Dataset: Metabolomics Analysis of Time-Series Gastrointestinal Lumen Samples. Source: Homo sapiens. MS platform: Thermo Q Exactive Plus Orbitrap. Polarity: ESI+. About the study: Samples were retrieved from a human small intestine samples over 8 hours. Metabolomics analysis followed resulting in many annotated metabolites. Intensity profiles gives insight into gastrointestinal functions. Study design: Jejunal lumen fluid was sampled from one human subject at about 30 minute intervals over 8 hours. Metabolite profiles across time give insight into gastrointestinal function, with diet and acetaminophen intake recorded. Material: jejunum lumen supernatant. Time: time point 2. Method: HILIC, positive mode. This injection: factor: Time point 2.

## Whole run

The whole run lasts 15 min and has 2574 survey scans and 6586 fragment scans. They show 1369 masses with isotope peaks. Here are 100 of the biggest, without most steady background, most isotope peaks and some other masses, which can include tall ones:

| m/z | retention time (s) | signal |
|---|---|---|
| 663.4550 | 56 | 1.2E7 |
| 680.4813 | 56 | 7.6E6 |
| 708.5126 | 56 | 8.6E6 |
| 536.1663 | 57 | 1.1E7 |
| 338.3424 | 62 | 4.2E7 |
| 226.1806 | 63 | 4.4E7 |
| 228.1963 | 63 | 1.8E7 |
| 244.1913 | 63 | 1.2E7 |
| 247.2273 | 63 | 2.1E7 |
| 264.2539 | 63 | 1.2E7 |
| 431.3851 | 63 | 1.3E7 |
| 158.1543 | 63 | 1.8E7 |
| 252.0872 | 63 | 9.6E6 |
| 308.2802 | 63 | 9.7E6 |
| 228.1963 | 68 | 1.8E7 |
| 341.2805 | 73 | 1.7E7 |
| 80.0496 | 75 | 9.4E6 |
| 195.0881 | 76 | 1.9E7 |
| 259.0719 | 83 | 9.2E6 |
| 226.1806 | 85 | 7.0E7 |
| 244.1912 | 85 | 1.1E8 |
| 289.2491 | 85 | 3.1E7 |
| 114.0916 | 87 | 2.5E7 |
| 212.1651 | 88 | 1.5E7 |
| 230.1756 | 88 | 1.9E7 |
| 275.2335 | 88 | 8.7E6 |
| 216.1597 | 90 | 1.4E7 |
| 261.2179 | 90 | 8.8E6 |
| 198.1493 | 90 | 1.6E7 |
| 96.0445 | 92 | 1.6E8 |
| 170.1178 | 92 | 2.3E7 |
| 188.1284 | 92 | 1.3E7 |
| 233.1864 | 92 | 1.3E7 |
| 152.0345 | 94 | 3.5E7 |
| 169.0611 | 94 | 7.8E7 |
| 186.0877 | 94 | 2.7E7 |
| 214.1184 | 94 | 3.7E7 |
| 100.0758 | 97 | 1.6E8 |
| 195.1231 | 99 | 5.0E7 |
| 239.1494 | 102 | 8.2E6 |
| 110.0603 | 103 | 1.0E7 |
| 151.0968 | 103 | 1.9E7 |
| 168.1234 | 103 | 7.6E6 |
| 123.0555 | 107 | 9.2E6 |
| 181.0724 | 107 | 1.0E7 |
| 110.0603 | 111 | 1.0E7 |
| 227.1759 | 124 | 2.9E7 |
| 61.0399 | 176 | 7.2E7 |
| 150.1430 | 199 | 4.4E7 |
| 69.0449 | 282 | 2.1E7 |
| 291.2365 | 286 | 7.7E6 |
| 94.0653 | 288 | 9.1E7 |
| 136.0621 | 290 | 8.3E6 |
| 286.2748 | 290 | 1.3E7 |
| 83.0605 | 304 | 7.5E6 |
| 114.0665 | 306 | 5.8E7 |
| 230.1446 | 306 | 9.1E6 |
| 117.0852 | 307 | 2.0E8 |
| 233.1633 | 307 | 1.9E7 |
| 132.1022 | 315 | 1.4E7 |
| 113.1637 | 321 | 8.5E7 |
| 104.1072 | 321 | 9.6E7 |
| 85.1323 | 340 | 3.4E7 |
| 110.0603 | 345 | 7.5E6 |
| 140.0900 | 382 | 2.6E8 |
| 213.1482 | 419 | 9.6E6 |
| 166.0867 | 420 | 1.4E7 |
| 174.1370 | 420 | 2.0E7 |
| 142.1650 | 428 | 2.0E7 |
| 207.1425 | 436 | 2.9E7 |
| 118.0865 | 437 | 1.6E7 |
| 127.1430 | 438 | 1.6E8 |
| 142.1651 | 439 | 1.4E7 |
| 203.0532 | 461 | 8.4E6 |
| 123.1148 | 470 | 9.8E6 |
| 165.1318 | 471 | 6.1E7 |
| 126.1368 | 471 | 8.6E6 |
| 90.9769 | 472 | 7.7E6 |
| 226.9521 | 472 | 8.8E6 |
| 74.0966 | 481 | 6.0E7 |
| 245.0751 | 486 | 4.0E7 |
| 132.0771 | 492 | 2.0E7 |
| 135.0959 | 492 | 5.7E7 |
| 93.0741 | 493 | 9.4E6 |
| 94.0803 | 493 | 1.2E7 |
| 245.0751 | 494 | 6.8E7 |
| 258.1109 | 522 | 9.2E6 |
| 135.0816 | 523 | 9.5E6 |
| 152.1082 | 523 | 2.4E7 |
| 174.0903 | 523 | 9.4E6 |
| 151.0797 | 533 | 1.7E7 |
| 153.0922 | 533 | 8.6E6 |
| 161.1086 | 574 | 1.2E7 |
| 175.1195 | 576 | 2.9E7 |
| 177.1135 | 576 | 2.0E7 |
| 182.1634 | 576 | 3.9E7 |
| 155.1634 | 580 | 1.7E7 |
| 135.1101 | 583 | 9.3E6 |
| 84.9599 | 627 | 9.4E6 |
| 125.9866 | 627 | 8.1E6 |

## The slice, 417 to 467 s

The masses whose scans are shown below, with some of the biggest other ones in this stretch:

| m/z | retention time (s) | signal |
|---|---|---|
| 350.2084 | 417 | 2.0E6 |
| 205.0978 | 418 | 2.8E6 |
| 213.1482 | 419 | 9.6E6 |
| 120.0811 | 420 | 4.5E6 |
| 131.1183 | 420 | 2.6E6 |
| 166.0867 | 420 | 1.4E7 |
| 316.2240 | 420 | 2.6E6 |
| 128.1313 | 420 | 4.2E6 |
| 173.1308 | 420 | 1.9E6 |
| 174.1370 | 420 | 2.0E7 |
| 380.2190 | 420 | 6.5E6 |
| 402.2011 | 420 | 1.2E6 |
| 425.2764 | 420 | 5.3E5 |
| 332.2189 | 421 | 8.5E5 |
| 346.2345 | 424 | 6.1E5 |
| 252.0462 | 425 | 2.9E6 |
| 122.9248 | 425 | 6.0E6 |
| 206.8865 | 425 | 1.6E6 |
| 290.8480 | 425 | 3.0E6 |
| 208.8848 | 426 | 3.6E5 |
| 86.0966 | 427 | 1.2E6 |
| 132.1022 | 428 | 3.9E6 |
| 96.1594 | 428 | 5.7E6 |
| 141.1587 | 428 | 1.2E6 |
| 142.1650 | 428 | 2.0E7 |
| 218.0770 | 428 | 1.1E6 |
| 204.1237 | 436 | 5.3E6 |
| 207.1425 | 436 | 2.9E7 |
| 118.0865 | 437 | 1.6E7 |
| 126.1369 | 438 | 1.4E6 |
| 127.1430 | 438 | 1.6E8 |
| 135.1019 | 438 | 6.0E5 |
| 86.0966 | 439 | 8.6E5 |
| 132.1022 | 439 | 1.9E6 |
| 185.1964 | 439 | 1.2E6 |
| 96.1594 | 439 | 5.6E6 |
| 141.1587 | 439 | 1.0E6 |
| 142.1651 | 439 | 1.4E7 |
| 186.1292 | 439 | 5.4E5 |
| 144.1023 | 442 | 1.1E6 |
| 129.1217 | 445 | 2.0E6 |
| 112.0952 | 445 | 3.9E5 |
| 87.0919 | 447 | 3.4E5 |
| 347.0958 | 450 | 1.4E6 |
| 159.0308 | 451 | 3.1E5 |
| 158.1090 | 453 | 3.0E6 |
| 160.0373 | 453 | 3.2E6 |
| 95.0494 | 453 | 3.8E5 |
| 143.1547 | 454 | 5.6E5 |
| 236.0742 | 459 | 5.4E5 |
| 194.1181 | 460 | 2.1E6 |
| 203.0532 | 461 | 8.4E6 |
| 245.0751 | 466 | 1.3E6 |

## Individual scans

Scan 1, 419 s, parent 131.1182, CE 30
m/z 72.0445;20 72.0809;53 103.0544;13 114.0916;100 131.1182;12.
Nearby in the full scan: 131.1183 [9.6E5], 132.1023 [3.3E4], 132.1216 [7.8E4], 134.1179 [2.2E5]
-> Tentatively N-acetylputrescine, CC(=O)NCCCCN (C6H14N2O, [M+H]+).
Peak formulas, by exact mass: 72.0445: C3H6NO+ (loss of C3H9N); 72.0809: C4H10N+ (loss of C2H5NO); 114.0916: C6H12NO+ (loss of NH3); 131.1182: C6H15N2O+ precursor
Possible structures for C6H14N2O [M+H]+ (probability): N-acetylputrescine, CC(=O)NCCCCN, p=55%; none of these, p=45%

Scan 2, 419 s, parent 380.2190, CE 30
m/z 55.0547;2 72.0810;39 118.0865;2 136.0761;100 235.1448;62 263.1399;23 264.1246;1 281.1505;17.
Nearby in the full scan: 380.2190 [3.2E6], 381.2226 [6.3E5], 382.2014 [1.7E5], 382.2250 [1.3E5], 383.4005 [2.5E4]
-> [M+H]+ of C19H29N3O5; a weak lead is Val-tyr-val, CC(C)C(N)C(=O)NC(Cc1ccc(O)cc1)C(=O)NC(C(=O)O)C(C)C or something close to it.
Peak formulas, by exact mass: 72.0810: C4H10N+; 136.0761: C8H10NO+; 235.1448: C13H19N2O2+ (loss of C6H11NO3); 263.1399: C14H19N2O3+ (loss of C5H11NO2); 281.1505: C14H21N2O4+ (loss of C5H9NO)

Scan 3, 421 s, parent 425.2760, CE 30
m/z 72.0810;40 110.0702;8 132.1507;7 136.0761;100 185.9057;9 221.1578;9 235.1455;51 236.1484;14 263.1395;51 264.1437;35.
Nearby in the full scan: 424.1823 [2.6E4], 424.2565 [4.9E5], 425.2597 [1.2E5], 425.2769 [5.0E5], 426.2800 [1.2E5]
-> C21H37N4O5+; most likely C21H36N4O5 as [M+H]+. No structure assigned. This scan alone may not settle the call.
Peak formulas, by exact mass: 72.0810: C4H10N+; 132.1507: C6H18N3+; 136.0761: C8H10NO+; 235.1455: C13H19N2O2+ (loss of C8H18N2O3); 263.1395: C14H19N2O3+ (loss of C7H18N2O2)

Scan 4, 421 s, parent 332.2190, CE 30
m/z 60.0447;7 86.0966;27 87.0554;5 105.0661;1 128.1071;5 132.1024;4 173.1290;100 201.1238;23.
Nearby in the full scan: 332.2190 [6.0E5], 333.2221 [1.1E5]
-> C15H30N3O5+; most likely C15H29N3O5 as [M+H]+. No structure assigned. Class: Carboxylic acids and derivatives.
Peak formulas, by exact mass: 60.0447: C2H6NO+; 86.0966: C5H12N+; 87.0554: C3H7N2O+; 128.1071: C7H14NO+; 132.1024: C6H14NO2+; 173.1290: C8H17N2O2+ (loss of C7H13NO3); 201.1238: C9H17N2O3+ (loss of C6H13NO2)
Possible structures for C15H29N3O5 [M+H]+ (probability): Ser-Ile-Ile, CCC(C)C(NC(=O)C(NC(=O)C(N)CO)C(C)CC)C(=O)O, p=16%; Ser-Ile-Leu, CCC(C)C(NC(=O)C(N)CO)C(=O)NC(CC(C)C)C(=O)O, p=10%; Ser-Leu-Leu, CC(C)CC(NC(=O)C(CC(C)C)NC(=O)C(N)CO)C(=O)O, p=4%; Ser-Leu-Ile, CCC(C)C(NC(=O)C(CC(C)C)NC(=O)C(N)CO)C(=O)O, p=4%; none of these, p=66%

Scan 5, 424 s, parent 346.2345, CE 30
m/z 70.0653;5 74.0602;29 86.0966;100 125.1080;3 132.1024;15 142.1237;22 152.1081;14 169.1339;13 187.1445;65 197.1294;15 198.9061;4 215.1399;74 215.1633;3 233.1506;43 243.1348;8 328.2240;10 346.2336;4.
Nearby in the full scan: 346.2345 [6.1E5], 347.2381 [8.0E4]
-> C16H32N3O5+; most likely C16H31N3O5 as [M+H]+. No structure assigned. Class: Polypeptides.
Peak formulas, by exact mass: 70.0653: C4H8N+; 74.0602: C3H8NO+; 86.0966: C5H12N+; 132.1024: C6H14NO2+; 142.1237: C8H16NO+; 152.1081: C9H14NO+ (loss of C7H18N2O4); 169.1339: C9H17N2O+ (loss of C7H15NO4); 187.1445: C9H19N2O2+ (loss of C7H13NO3); 197.1294: C10H17N2O2+ (loss of C6H15NO3); 215.1399: C10H19N2O3+ (loss of C6H13NO2); 233.1506: C10H21N2O4+ (loss of C6H11NO); 243.1348: C11H19N2O4+ (loss of C5H13NO); 328.2240: C16H30N3O4+ (loss of H2O); 346.2336: C16H32N3O5+ precursor
Possible structures for C16H31N3O5 [M+H]+ (probability): Thr-Ile-Ile, CCC(C)C(NC(=O)C(NC(=O)C(N)C(C)O)C(C)CC)C(=O)O, p=13%; Thr-Ile-Leu, CCC(C)C(NC(=O)C(N)C(C)O)C(=O)NC(CC(C)C)C(=O)O, p=7%; Thr-Leu-Ile, CCC(C)C(NC(=O)C(CC(C)C)NC(=O)C(N)C(C)O)C(=O)O, p=5%; none of these, p=75%

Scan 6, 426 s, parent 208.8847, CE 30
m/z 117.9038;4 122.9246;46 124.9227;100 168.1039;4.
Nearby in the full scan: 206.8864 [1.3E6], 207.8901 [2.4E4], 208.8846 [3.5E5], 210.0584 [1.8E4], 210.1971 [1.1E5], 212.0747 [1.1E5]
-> Likely inorganic or metal-containing ion.

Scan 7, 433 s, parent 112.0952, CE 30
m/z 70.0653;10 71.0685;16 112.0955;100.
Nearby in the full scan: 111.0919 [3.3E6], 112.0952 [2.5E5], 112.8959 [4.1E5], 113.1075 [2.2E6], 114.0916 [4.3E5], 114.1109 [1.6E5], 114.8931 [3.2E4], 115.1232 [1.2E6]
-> Composition C6H11N2+; not identified further. What was isolated is the M+1 isotope of that ion.

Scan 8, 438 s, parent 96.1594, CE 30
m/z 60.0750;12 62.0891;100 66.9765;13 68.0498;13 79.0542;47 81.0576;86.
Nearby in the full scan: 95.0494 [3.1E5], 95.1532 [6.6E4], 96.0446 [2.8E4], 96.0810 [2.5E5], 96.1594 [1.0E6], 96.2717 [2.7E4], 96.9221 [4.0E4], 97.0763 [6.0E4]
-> No formula scored well. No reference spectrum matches.

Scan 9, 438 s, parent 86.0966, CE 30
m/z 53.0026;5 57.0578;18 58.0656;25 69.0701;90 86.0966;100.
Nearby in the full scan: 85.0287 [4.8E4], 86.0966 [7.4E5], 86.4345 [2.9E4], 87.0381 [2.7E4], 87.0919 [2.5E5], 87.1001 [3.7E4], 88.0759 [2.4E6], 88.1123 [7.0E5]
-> C5H12N+; most likely C5H11N as [M+H]+. No structure assigned.
Peak formulas, by exact mass: 58.0656: C3H8N+ (loss of C2H4); 69.0701: C5H9+ (loss of NH3); 86.0966: C5H12N+ precursor

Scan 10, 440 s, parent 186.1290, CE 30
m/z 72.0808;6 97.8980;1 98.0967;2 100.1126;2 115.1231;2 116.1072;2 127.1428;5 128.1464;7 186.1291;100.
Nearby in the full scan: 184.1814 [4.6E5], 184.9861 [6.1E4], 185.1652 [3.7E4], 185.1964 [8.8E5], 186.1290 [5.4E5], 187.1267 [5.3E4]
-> No formula scored well. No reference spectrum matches.

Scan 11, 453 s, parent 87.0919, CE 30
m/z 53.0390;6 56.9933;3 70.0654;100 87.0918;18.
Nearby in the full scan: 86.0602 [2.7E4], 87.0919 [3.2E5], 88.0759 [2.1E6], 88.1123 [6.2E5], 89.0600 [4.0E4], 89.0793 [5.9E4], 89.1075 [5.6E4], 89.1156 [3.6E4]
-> C4H11N2+; most likely C4H10N2 as [M+H]+. No structure assigned.
Peak formulas, by exact mass: 70.0654: C4H8N+ (loss of NH3); 87.0918: C4H11N2+ precursor
Possible structures for C4H10N2 [M+H]+ (probability): 2-methylcyclopropane-1,1-diamine, CC1CC1(N)N, p=21%; 1-imino-2-methylpropan-2-amine, CC(C)(N)C=N, p=7%; 3-iminobutan-2-amine, CC(=N)C(C)N, p=6%; 2-methylpropanimidamide, CC(C)C(=N)N, p=4%; none of these, p=62%

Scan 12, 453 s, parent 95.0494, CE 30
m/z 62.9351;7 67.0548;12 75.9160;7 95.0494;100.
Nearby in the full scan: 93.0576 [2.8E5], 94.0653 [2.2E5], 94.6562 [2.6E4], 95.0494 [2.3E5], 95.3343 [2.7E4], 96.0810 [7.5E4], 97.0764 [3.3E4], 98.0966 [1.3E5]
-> Tentative composition C6H7O+.

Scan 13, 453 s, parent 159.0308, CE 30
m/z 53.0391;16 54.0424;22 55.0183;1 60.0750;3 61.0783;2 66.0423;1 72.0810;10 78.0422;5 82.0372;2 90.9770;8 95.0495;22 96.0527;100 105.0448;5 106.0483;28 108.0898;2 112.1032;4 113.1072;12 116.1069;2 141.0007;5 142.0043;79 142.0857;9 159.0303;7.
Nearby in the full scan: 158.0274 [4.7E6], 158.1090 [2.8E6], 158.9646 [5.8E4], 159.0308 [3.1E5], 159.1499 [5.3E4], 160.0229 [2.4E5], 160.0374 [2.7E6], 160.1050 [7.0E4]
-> Mass differences fit NH3 to 142.0043. Low-mass fragments fit 95.0495 C6H7O+, 53.0391 C4H5+. No formula scored well. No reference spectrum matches.

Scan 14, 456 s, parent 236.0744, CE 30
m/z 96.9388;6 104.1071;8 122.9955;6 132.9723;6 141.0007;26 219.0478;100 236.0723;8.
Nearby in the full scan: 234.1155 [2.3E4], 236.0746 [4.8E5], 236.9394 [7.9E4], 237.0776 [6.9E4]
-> Tentative composition C12H14NO2S+.
Peak formulas, by exact mass: 141.0007: C6H5O2S+ (loss of C6H9N); 219.0478: C12H11O2S+ (loss of NH3); 236.0723: C12H14NO2S+ precursor

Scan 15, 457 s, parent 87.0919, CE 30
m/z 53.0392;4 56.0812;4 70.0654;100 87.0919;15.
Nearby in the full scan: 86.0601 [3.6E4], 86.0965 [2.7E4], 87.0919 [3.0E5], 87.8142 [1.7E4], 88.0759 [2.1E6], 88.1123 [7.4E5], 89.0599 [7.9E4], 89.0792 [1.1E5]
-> C4H11N2+; most likely C4H10N2 as [M+H]+. No structure assigned.
Peak formulas, by exact mass: 70.0654: C4H8N+ (loss of NH3); 87.0919: C4H11N2+ precursor
Possible structures for C4H10N2 [M+H]+ (probability): 2-methylcyclopropane-1,1-diamine, CC1CC1(N)N, p=14%; 1-imino-2-methylpropan-2-amine, CC(C)(N)C=N, p=8%; 3-iminobutan-2-amine, CC(=N)C(C)N, p=5%; 2-methylpropanimidamide, CC(C)C(=N)N, p=4%; none of these, p=69%

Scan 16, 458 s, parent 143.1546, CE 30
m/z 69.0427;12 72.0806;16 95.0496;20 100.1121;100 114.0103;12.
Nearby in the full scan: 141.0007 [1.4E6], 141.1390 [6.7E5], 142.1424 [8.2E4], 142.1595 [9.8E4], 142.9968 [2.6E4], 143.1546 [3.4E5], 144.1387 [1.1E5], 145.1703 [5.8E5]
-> C8H19N2+; most likely C8H18N2 as [M+H]+. No structure assigned.
Peak formulas, by exact mass: 72.0806: C4H10N+ (loss of C4H9N); 100.1121: C6H14N+ (loss of C2H5N)

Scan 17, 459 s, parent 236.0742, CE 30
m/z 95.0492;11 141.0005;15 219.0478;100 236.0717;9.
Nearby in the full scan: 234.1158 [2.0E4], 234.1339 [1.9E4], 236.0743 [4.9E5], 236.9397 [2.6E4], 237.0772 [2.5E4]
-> [M+NH4]+ of C12H10O2S, probably Diphenylsulfone, O=S(=O)(c1ccccc1)c1ccccc1. Class: Benzene and substituted derivatives. This scan alone may not settle the call.
Peak formulas, by exact mass: 95.0492: C6H7O+ (loss of C6H7NOS); 141.0005: C6H5O2S+ (loss of C6H9N); 219.0478: C12H11O2S+ (loss of NH3)
Possible structures for C12H10O2S [M+NH4]+ (probability): Diphenylsulfone, O=S(=O)(c1ccccc1)c1ccccc1, p=89%; none of these, p=11%

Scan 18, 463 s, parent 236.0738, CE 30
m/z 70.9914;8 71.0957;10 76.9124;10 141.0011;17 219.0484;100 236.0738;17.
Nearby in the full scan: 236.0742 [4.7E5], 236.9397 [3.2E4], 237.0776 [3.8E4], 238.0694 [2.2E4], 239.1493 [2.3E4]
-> [M+NH4]+ of C12H10O2S, probably Diphenylsulfone, O=S(=O)(c1ccccc1)c1ccccc1. This scan alone may not settle the call.
Peak formulas, by exact mass: 141.0011: C6H5O2S+ (loss of C6H9N); 219.0484: C12H11O2S+ (loss of NH3); 236.0738: C12H14NO2S+ precursor
Possible structures for C12H10O2S [M+NH4]+ (probability): Diphenylsulfone, O=S(=O)(c1ccccc1)c1ccccc1, p=76%; none of these, p=24%

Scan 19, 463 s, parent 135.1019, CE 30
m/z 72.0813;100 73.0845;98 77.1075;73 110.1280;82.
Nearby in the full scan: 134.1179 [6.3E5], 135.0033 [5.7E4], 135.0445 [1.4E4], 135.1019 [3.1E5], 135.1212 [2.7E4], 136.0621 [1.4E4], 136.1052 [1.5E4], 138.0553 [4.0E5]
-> Tentative composition C6H15O3+. Much of the strong signal is not assigned to this ion.

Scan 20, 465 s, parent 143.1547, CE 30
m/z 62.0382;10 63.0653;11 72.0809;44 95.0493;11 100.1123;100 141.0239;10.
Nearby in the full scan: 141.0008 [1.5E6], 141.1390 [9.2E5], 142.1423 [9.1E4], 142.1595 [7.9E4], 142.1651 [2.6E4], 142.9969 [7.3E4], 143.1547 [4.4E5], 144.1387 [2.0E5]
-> Composition C8H19N2+; not identified further.
Peak formulas, by exact mass: 72.0809: C4H10N+ (loss of C4H9N); 100.1123: C6H14N+ (loss of C2H5N)

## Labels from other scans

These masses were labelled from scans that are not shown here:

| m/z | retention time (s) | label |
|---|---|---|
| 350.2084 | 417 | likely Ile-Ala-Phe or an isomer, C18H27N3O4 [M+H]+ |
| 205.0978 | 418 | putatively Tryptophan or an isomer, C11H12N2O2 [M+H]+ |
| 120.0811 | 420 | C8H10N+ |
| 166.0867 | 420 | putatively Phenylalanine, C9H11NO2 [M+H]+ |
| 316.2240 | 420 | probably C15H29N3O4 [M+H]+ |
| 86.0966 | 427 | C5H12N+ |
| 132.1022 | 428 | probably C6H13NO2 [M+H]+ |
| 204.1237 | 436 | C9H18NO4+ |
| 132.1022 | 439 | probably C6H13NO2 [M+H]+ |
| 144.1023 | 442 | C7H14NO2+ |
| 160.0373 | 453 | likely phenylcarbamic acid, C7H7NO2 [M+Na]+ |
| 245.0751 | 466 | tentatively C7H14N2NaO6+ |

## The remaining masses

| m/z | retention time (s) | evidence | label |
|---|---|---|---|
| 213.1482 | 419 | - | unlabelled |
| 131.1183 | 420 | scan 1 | tentatively N-acetylputrescine, C6H14N2O [M+H]+ |
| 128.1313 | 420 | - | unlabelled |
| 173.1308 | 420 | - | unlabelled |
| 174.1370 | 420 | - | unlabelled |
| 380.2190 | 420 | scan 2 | tentatively Val-tyr-val or an isomer, C19H29N3O5 [M+H]+ |
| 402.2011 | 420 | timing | probably [M+Na]+ of the molecule that gives 380.2190 (tentatively Val-tyr-val or an isomer) |
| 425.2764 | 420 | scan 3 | probably C21H36N4O5 [M+H]+ |
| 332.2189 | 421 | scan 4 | probably C15H29N3O5 [M+H]+ |
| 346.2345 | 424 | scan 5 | probably C16H31N3O5 [M+H]+ |
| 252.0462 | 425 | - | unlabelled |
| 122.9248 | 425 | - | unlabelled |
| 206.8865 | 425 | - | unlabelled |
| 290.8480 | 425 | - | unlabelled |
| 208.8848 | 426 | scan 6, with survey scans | probably an isotope peak of 206.8865 |
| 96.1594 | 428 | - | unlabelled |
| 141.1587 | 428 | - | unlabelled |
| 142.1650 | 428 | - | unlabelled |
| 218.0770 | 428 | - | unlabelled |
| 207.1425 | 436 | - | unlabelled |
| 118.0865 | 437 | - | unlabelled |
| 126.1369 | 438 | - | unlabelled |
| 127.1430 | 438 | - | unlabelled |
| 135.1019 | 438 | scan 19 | tentatively C6H15O3+ (the spectrum may be mixed) |
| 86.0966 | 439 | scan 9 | probably C5H11N [M+H]+ |
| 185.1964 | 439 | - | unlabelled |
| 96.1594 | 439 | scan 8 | unlabelled |
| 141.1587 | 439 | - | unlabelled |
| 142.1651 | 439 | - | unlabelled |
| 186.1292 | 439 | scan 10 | unlabelled |
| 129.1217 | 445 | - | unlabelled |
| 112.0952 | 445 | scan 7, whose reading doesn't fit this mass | unlabelled |
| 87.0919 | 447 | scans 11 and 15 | probably C4H10N2 [M+H]+ |
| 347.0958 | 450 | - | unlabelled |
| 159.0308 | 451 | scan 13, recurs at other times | unlabelled (perhaps background, or a peak's tail) |
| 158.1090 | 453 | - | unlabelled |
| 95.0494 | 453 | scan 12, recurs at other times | tentatively C6H7O+ (perhaps background, or a peak's tail) |
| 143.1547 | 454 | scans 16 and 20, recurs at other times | probably C8H18N2 [M+H]+ (perhaps background, or a peak's tail) |
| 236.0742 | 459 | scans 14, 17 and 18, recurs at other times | likely Diphenylsulfone, C12H10O2S [M+NH4]+, usually a lab contaminant (perhaps background, or a peak's tail) |
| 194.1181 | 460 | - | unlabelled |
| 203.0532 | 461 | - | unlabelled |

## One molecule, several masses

- At 420 s, 2 masses probably come from one molecule, tentatively Val-tyr-val or an isomer (C19H29N3O5): 380.2190 [M+H]+ and 402.2011 [M+Na]+.